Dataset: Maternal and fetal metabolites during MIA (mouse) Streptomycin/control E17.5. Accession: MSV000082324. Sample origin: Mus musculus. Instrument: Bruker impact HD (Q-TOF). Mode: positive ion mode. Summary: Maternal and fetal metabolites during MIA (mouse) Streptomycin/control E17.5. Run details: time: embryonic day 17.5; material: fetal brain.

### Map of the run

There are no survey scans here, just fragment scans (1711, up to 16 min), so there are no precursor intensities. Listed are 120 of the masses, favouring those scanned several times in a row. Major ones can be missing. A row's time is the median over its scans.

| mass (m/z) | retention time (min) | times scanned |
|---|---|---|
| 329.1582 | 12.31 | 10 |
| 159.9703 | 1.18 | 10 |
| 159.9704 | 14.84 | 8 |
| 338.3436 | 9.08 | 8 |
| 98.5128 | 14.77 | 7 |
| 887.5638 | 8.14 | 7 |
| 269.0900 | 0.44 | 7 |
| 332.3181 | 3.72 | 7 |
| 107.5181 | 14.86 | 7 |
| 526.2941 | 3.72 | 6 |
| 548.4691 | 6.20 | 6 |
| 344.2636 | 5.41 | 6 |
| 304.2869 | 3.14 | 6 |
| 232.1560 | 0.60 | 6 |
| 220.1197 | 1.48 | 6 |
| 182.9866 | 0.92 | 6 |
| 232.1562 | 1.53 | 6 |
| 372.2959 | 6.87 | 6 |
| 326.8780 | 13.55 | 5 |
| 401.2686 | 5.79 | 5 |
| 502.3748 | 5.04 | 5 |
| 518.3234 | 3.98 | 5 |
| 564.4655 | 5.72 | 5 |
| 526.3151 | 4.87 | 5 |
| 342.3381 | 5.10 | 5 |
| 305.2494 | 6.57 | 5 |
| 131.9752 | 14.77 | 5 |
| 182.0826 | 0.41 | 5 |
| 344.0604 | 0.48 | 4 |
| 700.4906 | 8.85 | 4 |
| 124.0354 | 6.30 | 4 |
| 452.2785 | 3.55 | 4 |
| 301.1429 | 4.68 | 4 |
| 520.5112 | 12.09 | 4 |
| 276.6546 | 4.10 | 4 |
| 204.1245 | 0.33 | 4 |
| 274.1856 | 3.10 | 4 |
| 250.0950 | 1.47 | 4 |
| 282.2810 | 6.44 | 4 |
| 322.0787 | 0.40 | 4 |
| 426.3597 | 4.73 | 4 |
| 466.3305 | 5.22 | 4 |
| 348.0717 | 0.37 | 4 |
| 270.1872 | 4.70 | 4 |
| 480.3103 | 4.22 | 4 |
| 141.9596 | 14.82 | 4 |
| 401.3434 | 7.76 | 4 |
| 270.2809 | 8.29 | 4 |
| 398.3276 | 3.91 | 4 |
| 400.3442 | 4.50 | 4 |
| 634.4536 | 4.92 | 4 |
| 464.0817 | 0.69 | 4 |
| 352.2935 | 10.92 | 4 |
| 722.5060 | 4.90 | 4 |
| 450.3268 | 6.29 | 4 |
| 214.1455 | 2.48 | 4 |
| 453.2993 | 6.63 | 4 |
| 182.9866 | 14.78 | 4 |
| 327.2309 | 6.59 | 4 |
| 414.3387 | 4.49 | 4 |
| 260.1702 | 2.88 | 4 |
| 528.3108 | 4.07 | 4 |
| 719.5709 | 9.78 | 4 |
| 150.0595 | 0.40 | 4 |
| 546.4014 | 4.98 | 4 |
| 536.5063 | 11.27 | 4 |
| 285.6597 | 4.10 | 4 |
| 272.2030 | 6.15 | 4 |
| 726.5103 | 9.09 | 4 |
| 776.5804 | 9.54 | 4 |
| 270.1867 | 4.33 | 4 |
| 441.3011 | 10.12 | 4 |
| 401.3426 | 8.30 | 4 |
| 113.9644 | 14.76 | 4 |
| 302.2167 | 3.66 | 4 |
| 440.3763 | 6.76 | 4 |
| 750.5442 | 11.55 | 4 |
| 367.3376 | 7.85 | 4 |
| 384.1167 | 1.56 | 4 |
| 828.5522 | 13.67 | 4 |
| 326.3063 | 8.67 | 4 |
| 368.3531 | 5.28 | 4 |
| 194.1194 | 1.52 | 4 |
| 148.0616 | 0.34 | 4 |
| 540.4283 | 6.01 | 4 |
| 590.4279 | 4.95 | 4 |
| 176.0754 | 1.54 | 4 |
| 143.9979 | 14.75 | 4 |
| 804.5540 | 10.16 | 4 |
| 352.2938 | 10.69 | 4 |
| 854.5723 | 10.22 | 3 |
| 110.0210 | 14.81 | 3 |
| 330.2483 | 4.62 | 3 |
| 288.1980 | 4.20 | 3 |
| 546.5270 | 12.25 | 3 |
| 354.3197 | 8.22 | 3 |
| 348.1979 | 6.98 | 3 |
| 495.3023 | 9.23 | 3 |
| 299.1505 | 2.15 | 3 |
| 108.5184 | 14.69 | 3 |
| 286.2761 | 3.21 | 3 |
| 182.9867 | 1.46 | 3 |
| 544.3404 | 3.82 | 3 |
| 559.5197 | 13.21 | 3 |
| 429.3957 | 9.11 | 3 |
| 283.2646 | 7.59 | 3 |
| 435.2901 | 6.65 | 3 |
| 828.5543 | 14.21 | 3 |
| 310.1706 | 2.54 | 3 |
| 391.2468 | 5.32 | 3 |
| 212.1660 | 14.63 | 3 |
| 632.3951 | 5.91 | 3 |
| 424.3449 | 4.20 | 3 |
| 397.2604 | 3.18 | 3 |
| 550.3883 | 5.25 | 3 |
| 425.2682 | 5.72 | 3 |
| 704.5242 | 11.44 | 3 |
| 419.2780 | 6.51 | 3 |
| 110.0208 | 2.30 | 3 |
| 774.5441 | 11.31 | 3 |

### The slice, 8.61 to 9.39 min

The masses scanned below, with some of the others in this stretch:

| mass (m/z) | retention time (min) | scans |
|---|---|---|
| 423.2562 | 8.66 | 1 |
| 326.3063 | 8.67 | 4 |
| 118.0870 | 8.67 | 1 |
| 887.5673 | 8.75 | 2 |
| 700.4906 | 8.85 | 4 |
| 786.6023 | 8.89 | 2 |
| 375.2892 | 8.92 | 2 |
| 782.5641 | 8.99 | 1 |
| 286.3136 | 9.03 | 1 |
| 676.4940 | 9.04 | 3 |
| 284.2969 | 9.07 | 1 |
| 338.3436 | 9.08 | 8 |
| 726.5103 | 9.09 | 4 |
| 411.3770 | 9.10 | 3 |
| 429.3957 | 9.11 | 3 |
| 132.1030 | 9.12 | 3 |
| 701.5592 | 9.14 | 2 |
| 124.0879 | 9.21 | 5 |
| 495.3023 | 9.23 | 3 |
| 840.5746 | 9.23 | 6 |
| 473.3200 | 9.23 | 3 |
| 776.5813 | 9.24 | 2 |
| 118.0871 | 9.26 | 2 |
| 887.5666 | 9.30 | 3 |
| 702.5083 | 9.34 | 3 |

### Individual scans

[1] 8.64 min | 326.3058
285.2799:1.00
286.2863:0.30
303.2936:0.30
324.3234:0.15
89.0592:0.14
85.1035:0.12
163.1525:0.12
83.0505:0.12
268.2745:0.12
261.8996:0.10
The ion is C20H40NO2+.
Peaks: 83.0505 C5H7O+; 285.2799 C18H37O2+ (loss of C2H3N)

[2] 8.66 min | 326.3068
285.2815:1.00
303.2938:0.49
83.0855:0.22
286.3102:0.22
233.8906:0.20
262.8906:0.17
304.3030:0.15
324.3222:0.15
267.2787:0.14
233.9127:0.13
The ion is C20H40NO2+. Much of the strong signal is not assigned to this ion.

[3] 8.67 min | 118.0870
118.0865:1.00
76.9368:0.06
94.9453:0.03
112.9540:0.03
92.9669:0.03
Best ion formula, uncertain: C5H12NO2+.

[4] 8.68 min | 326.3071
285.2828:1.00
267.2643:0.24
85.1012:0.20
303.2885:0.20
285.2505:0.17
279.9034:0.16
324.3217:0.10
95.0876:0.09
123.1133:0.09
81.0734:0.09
The ion is C20H40NO2+. Much of the strong signal is not assigned to this ion.

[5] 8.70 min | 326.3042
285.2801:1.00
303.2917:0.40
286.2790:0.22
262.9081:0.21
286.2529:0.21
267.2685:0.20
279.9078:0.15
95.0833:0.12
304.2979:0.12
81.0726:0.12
The ion is C20H40NO2+. This scan alone may not settle the call. Much of the strong signal is not assigned to this ion.

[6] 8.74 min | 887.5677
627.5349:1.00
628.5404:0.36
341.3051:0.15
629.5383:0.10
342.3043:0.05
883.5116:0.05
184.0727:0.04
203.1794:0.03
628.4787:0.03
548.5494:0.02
Likely formula C47H83O13P ([M+H]+, ion C47H84O13P+).
Peaks: 341.3051 C21H41O3+; 629.5383 C37H73O7+

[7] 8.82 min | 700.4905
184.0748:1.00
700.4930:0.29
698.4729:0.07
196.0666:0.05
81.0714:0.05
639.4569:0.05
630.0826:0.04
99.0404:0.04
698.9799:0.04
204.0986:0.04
Lipid: PC 30:3 (C38H70NO8P, [M+H]+).
Peaks: 81.0714 C6H9+; 184.0748 C5H15NO4P+; 700.4930 C38H71NO8P+ (precursor)

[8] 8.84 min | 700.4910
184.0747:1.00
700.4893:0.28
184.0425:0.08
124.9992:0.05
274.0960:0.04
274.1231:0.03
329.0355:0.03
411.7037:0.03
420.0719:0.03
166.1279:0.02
PC 30:3, C38H70NO8P, [M+H]+; phosphatidylcholine by its class-specific fragments.
Peaks: 124.9992 C2H6O4P+; 184.0747 C5H15NO4P+; 700.4893 C38H71NO8P+ (precursor)

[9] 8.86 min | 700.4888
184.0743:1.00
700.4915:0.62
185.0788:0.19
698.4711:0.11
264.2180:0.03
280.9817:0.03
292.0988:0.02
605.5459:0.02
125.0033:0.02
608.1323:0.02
Probably PC 30:3, C38H70NO8P, as [M+H]+. This scan alone may not settle the call.
Peaks: 184.0743 C5H15NO4P+; 700.4915 C38H71NO8P+ (precursor)

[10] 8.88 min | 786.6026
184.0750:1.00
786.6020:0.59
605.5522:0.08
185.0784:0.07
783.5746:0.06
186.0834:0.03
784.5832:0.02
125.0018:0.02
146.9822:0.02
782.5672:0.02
[M+H]+ of PC 36:2, C44H84NO8P (rule-based lipid annotation). Only the total of carbons and double bonds is known.
Peaks: 184.0750 C5H15NO4P+; 605.5522 C39H73O4+ (loss of C5H12NO4P); 786.6020 C44H85NO8P+ (precursor)

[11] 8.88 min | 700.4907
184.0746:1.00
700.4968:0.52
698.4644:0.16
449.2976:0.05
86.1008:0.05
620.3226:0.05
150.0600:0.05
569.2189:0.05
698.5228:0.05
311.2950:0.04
[M+H]+ of PC 30:3, C38H70NO8P (rule-based lipid annotation).
Peaks: 184.0746 C5H15NO4P+; 311.2950 C20H39O2+; 700.4968 C38H71NO8P+ (precursor)

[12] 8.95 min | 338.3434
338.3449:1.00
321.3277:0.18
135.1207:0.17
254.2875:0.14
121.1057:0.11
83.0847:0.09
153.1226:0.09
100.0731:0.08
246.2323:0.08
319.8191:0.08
Best ion formula, uncertain: C22H44NO+.

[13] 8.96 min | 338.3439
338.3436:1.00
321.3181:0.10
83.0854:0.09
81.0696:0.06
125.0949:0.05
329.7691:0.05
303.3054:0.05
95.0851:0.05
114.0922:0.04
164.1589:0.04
A weak lead: FA 22:1 amide, C22H43NO, [M+H]+.
Peaks: 81.0696 C6H9+; 83.0854 C6H11+; 95.0851 C7H11+; 114.0922 C6H12NO+; 303.3054 C22H39+ (loss of H2O + NH3); 321.3181 C22H41O+ (loss of NH3); 338.3436 C22H44NO+ (precursor)

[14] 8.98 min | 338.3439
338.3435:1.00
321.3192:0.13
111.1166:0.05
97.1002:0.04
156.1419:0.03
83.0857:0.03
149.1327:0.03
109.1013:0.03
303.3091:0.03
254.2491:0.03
A weak lead: FA 22:1 amide, C22H43NO, [M+H]+.
Peaks: 83.0857 C6H11+; 109.1013 C8H13+; 111.1166 C8H15+; 149.1327 C11H17+; 254.2491 C16H32NO+ (loss of C6H12); 321.3192 C22H41O+ (loss of NH3); 338.3435 C22H44NO+ (precursor)

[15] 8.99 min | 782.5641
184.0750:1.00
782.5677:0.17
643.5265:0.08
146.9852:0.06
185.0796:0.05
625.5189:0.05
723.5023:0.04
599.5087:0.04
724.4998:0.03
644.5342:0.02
Best ion formula, uncertain: C42H82NNaO8P+. Another ion of the same compound would help confirm this.
Peaks: 146.9852 C4H4O4P+; 782.5677 C42H82NNaO8P+ (precursor)

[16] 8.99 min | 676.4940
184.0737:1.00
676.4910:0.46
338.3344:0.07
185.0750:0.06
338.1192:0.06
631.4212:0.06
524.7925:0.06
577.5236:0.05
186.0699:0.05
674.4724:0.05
Level 3: PC 28:1 | C36H70NO8P | [M+H]+.
Peaks: 184.0737 C5H15NO4P+; 676.4910 C36H71NO8P+ (precursor)

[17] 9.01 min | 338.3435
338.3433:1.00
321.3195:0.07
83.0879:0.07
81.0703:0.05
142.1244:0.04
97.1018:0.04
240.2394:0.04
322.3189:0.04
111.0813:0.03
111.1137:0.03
Probably FA 22:1 amide, C22H43NO, as [M+H]+.
Peaks: 81.0703 C6H9+; 97.1018 C7H13+; 111.0813 C7H11O+; 142.1244 C8H16NO+ (loss of C14H28); 321.3195 C22H41O+ (loss of NH3); 338.3433 C22H44NO+ (precursor)

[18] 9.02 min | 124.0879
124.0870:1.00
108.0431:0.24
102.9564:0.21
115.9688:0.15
Best ion formula, uncertain: C6H10N3+. This scan alone may not settle the call.

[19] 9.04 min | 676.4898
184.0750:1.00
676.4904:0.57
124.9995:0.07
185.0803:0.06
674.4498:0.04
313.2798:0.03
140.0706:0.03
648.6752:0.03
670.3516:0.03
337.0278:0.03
Lipid: PC 28:1 (C36H70NO8P, [M+H]+).
Peaks: 124.9995 C2H6O4P+; 184.0750 C5H15NO4P+; 676.4904 C36H71NO8P+ (precursor)

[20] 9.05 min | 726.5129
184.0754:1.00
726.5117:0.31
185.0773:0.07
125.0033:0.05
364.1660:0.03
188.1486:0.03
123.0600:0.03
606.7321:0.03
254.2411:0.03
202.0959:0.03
Fragments are those of a phosphatidylcholine. Mass fits PC 32:4, C40H72NO8P, as [M+H]+.

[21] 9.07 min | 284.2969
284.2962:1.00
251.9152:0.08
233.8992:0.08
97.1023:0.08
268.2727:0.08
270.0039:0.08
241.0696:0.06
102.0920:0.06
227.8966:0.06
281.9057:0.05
Best ion formula, uncertain: C18H38NO+.

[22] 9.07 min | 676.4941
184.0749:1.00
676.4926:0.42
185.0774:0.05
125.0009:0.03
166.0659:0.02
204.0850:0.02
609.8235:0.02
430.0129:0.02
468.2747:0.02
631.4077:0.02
Level 3: PC 28:1 | C36H70NO8P | [M+H]+. Only the total of carbons and double bonds is known.
Peaks: 184.0749 C5H15NO4P+; 676.4926 C36H71NO8P+ (precursor)

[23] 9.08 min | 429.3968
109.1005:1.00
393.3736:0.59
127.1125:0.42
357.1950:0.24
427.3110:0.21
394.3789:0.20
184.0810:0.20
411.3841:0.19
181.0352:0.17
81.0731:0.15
Best ion formula, uncertain: C26H53O4+.
Peaks: 109.1005 C8H13+; 127.1125 C8H15O+; 393.3736 C26H49O2+ (loss of 2 H2O); 411.3841 C26H51O3+ (loss of H2O)

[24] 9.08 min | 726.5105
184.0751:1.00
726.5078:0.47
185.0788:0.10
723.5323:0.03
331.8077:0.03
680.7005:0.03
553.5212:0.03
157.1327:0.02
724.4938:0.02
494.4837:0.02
[M+H]+ of PC 32:4, C40H72NO8P (rule-based lipid annotation).
Peaks: 184.0751 C5H15NO4P+; 726.5078 C40H73NO8P+ (precursor)

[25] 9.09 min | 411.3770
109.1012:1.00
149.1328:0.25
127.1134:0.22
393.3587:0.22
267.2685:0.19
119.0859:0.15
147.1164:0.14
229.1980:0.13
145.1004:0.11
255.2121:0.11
Candidate ion formulas, none certain: C28H47N2+ 0.11. Small ions: 149.1328 C11H17+, 127.1134 C8H15O+, 119.0859 C9H11+.

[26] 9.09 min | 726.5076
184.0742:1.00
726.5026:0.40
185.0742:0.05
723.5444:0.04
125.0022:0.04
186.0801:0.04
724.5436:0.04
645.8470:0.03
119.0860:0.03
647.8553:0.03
Level 3: PC 32:4 | C40H72NO8P | [M+H]+.
Peaks: 184.0742 C5H15NO4P+; 726.5026 C40H73NO8P+ (precursor)

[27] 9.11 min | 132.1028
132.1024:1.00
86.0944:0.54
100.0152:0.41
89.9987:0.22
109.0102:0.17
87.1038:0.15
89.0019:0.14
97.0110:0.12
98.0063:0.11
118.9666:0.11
Likely formula C6H13NO2 ([M+H]+, ion C6H14NO2+).

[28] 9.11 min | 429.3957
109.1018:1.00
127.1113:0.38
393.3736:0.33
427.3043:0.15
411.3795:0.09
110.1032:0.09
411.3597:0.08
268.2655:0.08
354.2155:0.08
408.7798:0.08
Best ion formula, uncertain: C26H53O4+.
Peaks: 109.1018 C8H13+; 127.1113 C8H15O+; 393.3736 C26H49O2+ (loss of 2 H2O)

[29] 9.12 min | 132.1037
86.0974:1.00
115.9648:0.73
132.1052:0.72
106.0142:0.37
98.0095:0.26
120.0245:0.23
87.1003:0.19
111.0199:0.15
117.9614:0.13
Neutral losses: CH2O2 to 86.0974. Small ions: 86.0974 C5H12N+. Commonly read as 86.0974 (leucine or isoleucine immonium), though other structures fit.

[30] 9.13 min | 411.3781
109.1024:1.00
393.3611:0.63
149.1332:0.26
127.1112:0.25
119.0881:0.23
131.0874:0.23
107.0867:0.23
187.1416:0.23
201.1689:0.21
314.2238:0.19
Small ions: 149.1332 C11H17+, 131.0874 C10H11+, 109.1024 C8H13+, 107.0867 C8H11+.

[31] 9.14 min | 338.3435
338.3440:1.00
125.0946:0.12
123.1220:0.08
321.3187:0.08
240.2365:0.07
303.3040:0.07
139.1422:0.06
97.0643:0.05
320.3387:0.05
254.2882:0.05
Likely formula C22H43NO ([M+H]+, ion C22H44NO+).

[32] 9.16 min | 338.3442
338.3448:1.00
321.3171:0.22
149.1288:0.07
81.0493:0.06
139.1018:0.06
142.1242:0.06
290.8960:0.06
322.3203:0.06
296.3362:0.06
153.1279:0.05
Best ion formula, uncertain: C22H44NO+. This scan alone may not settle the call.

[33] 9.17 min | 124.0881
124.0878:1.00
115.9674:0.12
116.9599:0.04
Best ion formula, uncertain: C6H10N3+. This scan alone may not settle the call.

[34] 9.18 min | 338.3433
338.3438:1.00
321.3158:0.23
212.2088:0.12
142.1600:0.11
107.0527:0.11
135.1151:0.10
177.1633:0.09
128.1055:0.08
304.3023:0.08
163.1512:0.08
Likely formula C22H43NO ([M+H]+, ion C22H44NO+).

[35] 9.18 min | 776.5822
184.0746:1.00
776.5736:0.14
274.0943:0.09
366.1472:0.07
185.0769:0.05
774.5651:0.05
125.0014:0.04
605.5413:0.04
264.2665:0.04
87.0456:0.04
Likely formula C42H82NO9P ([M+H]+, ion C42H83NO9P+).
Peaks: 125.0014 C2H6O4P+; 184.0746 C5H15NO4P+; 366.1472 C18H25NO5P+

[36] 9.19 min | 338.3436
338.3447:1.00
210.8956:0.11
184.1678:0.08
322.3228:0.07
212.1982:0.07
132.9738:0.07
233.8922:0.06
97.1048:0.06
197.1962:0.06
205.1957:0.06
Best ion formula, uncertain: C22H44NO+. This scan alone may not settle the call.

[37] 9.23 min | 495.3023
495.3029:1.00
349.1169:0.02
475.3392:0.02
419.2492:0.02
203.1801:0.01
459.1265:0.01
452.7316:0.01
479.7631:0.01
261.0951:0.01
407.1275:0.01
The ion is C29H45NaO3P+. Another ion of the same compound would help confirm this.

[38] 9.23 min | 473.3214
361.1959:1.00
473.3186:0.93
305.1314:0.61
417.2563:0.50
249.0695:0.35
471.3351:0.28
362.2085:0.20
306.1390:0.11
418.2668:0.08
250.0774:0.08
Likely formula C29H45O3P ([M+H]+, ion C29H46O3P+).
Peaks: 305.1314 C17H22O3P+ (loss of C12H24); 361.1959 C21H30O3P+ (loss of C8H16); 417.2563 C25H38O3P+ (loss of C4H8); 473.3186 C29H46O3P+ (precursor)
Ranked candidates for C29H45O3P [M+H]+: CC(C)(C)c1ccc(OP(C)(=O)Oc2ccc(C(C)(C)C)cc2C(C)(C)C)c(C(C)(C)C)c1 0.25; bis(2,4-ditert-butylphenyl) methyl phosphite, COP(Oc1ccc(C(C)(C)C)cc1C(C)(C)C)Oc1ccc(C(C)(C)C)cc1C(C)(C)C 0.14; Cc1cc(C(C)(C)C)c(OP(O)Oc2ccc(C(C)(C)C)cc2C(C)(C)C)c(C(C)(C)C)c1 0.11; something else 0.50

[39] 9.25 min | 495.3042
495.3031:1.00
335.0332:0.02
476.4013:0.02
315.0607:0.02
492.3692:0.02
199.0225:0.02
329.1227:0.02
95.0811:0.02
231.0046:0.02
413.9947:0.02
Comes out with scan 38, and together they fit one molecule, C29H45O3P, as [M+H]+ there and [M+Na]+ here. The ion is then C29H45NaO3P+.

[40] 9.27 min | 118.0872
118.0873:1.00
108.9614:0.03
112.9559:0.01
Best ion formula, uncertain: C5H12NO2+. This scan alone may not settle the call.

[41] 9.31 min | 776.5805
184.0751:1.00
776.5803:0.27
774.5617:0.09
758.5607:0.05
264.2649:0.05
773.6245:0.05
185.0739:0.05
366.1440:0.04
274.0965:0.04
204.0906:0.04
A weak lead: PC 34:1;O, C42H82NO9P, [M+H]+.
Peaks: 184.0751 C5H15NO4P+; 776.5803 C42H83NO9P+ (precursor)

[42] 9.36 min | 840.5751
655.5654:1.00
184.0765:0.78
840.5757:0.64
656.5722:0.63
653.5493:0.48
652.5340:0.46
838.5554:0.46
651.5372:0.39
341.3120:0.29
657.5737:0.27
Likely formula C46H82NO10P ([M+H]+, ion C46H83NO10P+).
Peaks: 184.0765 C12H10NO+; 656.5722 C39H79NO4P+ (loss of C7H4O6); 840.5757 C46H83NO10P+ (precursor)

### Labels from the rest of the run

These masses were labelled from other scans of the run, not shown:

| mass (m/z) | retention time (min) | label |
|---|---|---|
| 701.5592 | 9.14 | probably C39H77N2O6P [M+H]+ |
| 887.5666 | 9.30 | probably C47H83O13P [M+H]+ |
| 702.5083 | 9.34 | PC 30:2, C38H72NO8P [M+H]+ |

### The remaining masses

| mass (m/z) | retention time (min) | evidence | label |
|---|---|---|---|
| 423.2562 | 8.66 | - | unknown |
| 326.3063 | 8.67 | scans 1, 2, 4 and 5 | C20H40NO2+ |
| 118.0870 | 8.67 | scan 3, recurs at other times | tentatively C5H12NO2+ (perhaps background, or a peak's tail) |
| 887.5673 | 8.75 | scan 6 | probably C47H83O13P [M+H]+ |
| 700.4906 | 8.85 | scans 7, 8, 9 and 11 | PC 30:3, C38H70NO8P [M+H]+ |
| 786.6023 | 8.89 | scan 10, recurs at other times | PC 36:2, C44H84NO8P [M+H]+ (perhaps background, or a peak's tail) |
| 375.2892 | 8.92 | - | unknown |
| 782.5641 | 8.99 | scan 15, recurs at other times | tentatively C42H82NNaO8P+ (perhaps background, or a peak's tail) |
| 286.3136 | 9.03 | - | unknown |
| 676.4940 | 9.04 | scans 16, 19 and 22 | PC 28:1, C36H70NO8P [M+H]+ |
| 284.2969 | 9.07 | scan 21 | tentatively C18H38NO+ |
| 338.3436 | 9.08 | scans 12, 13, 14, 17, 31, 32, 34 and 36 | likely FA 22:1 amide, C22H43NO [M+H]+, usually a lab contaminant |
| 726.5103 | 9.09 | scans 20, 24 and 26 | PC 32:4, C40H72NO8P [M+H]+ |
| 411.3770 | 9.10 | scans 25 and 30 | unknown |
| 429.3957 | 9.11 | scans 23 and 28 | tentatively C26H53O4+ |
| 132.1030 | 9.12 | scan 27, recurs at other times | probably C6H13NO2 [M+H]+ (perhaps background, or a peak's tail) |
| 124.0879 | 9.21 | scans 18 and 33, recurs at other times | tentatively C6H10N3+ (perhaps background, or a peak's tail) |
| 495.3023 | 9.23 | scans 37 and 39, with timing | probably [M+Na]+ of the molecule that gives 473.3200 (C29H45O3P) |
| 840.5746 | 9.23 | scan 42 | probably C46H82NO10P [M+H]+ |
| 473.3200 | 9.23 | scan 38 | probably C29H45O3P [M+H]+ |
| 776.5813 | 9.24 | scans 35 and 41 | tentatively PC 34:1;O, C42H82NO9P [M+H]+ |
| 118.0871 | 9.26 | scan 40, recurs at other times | tentatively C5H12NO2+ (perhaps background, or a peak's tail) |

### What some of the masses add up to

- At 9.23 min, 2 masses probably come from one molecule, C29H45O3P: 473.3200 [M+H]+ and 495.3023 [M+Na]+.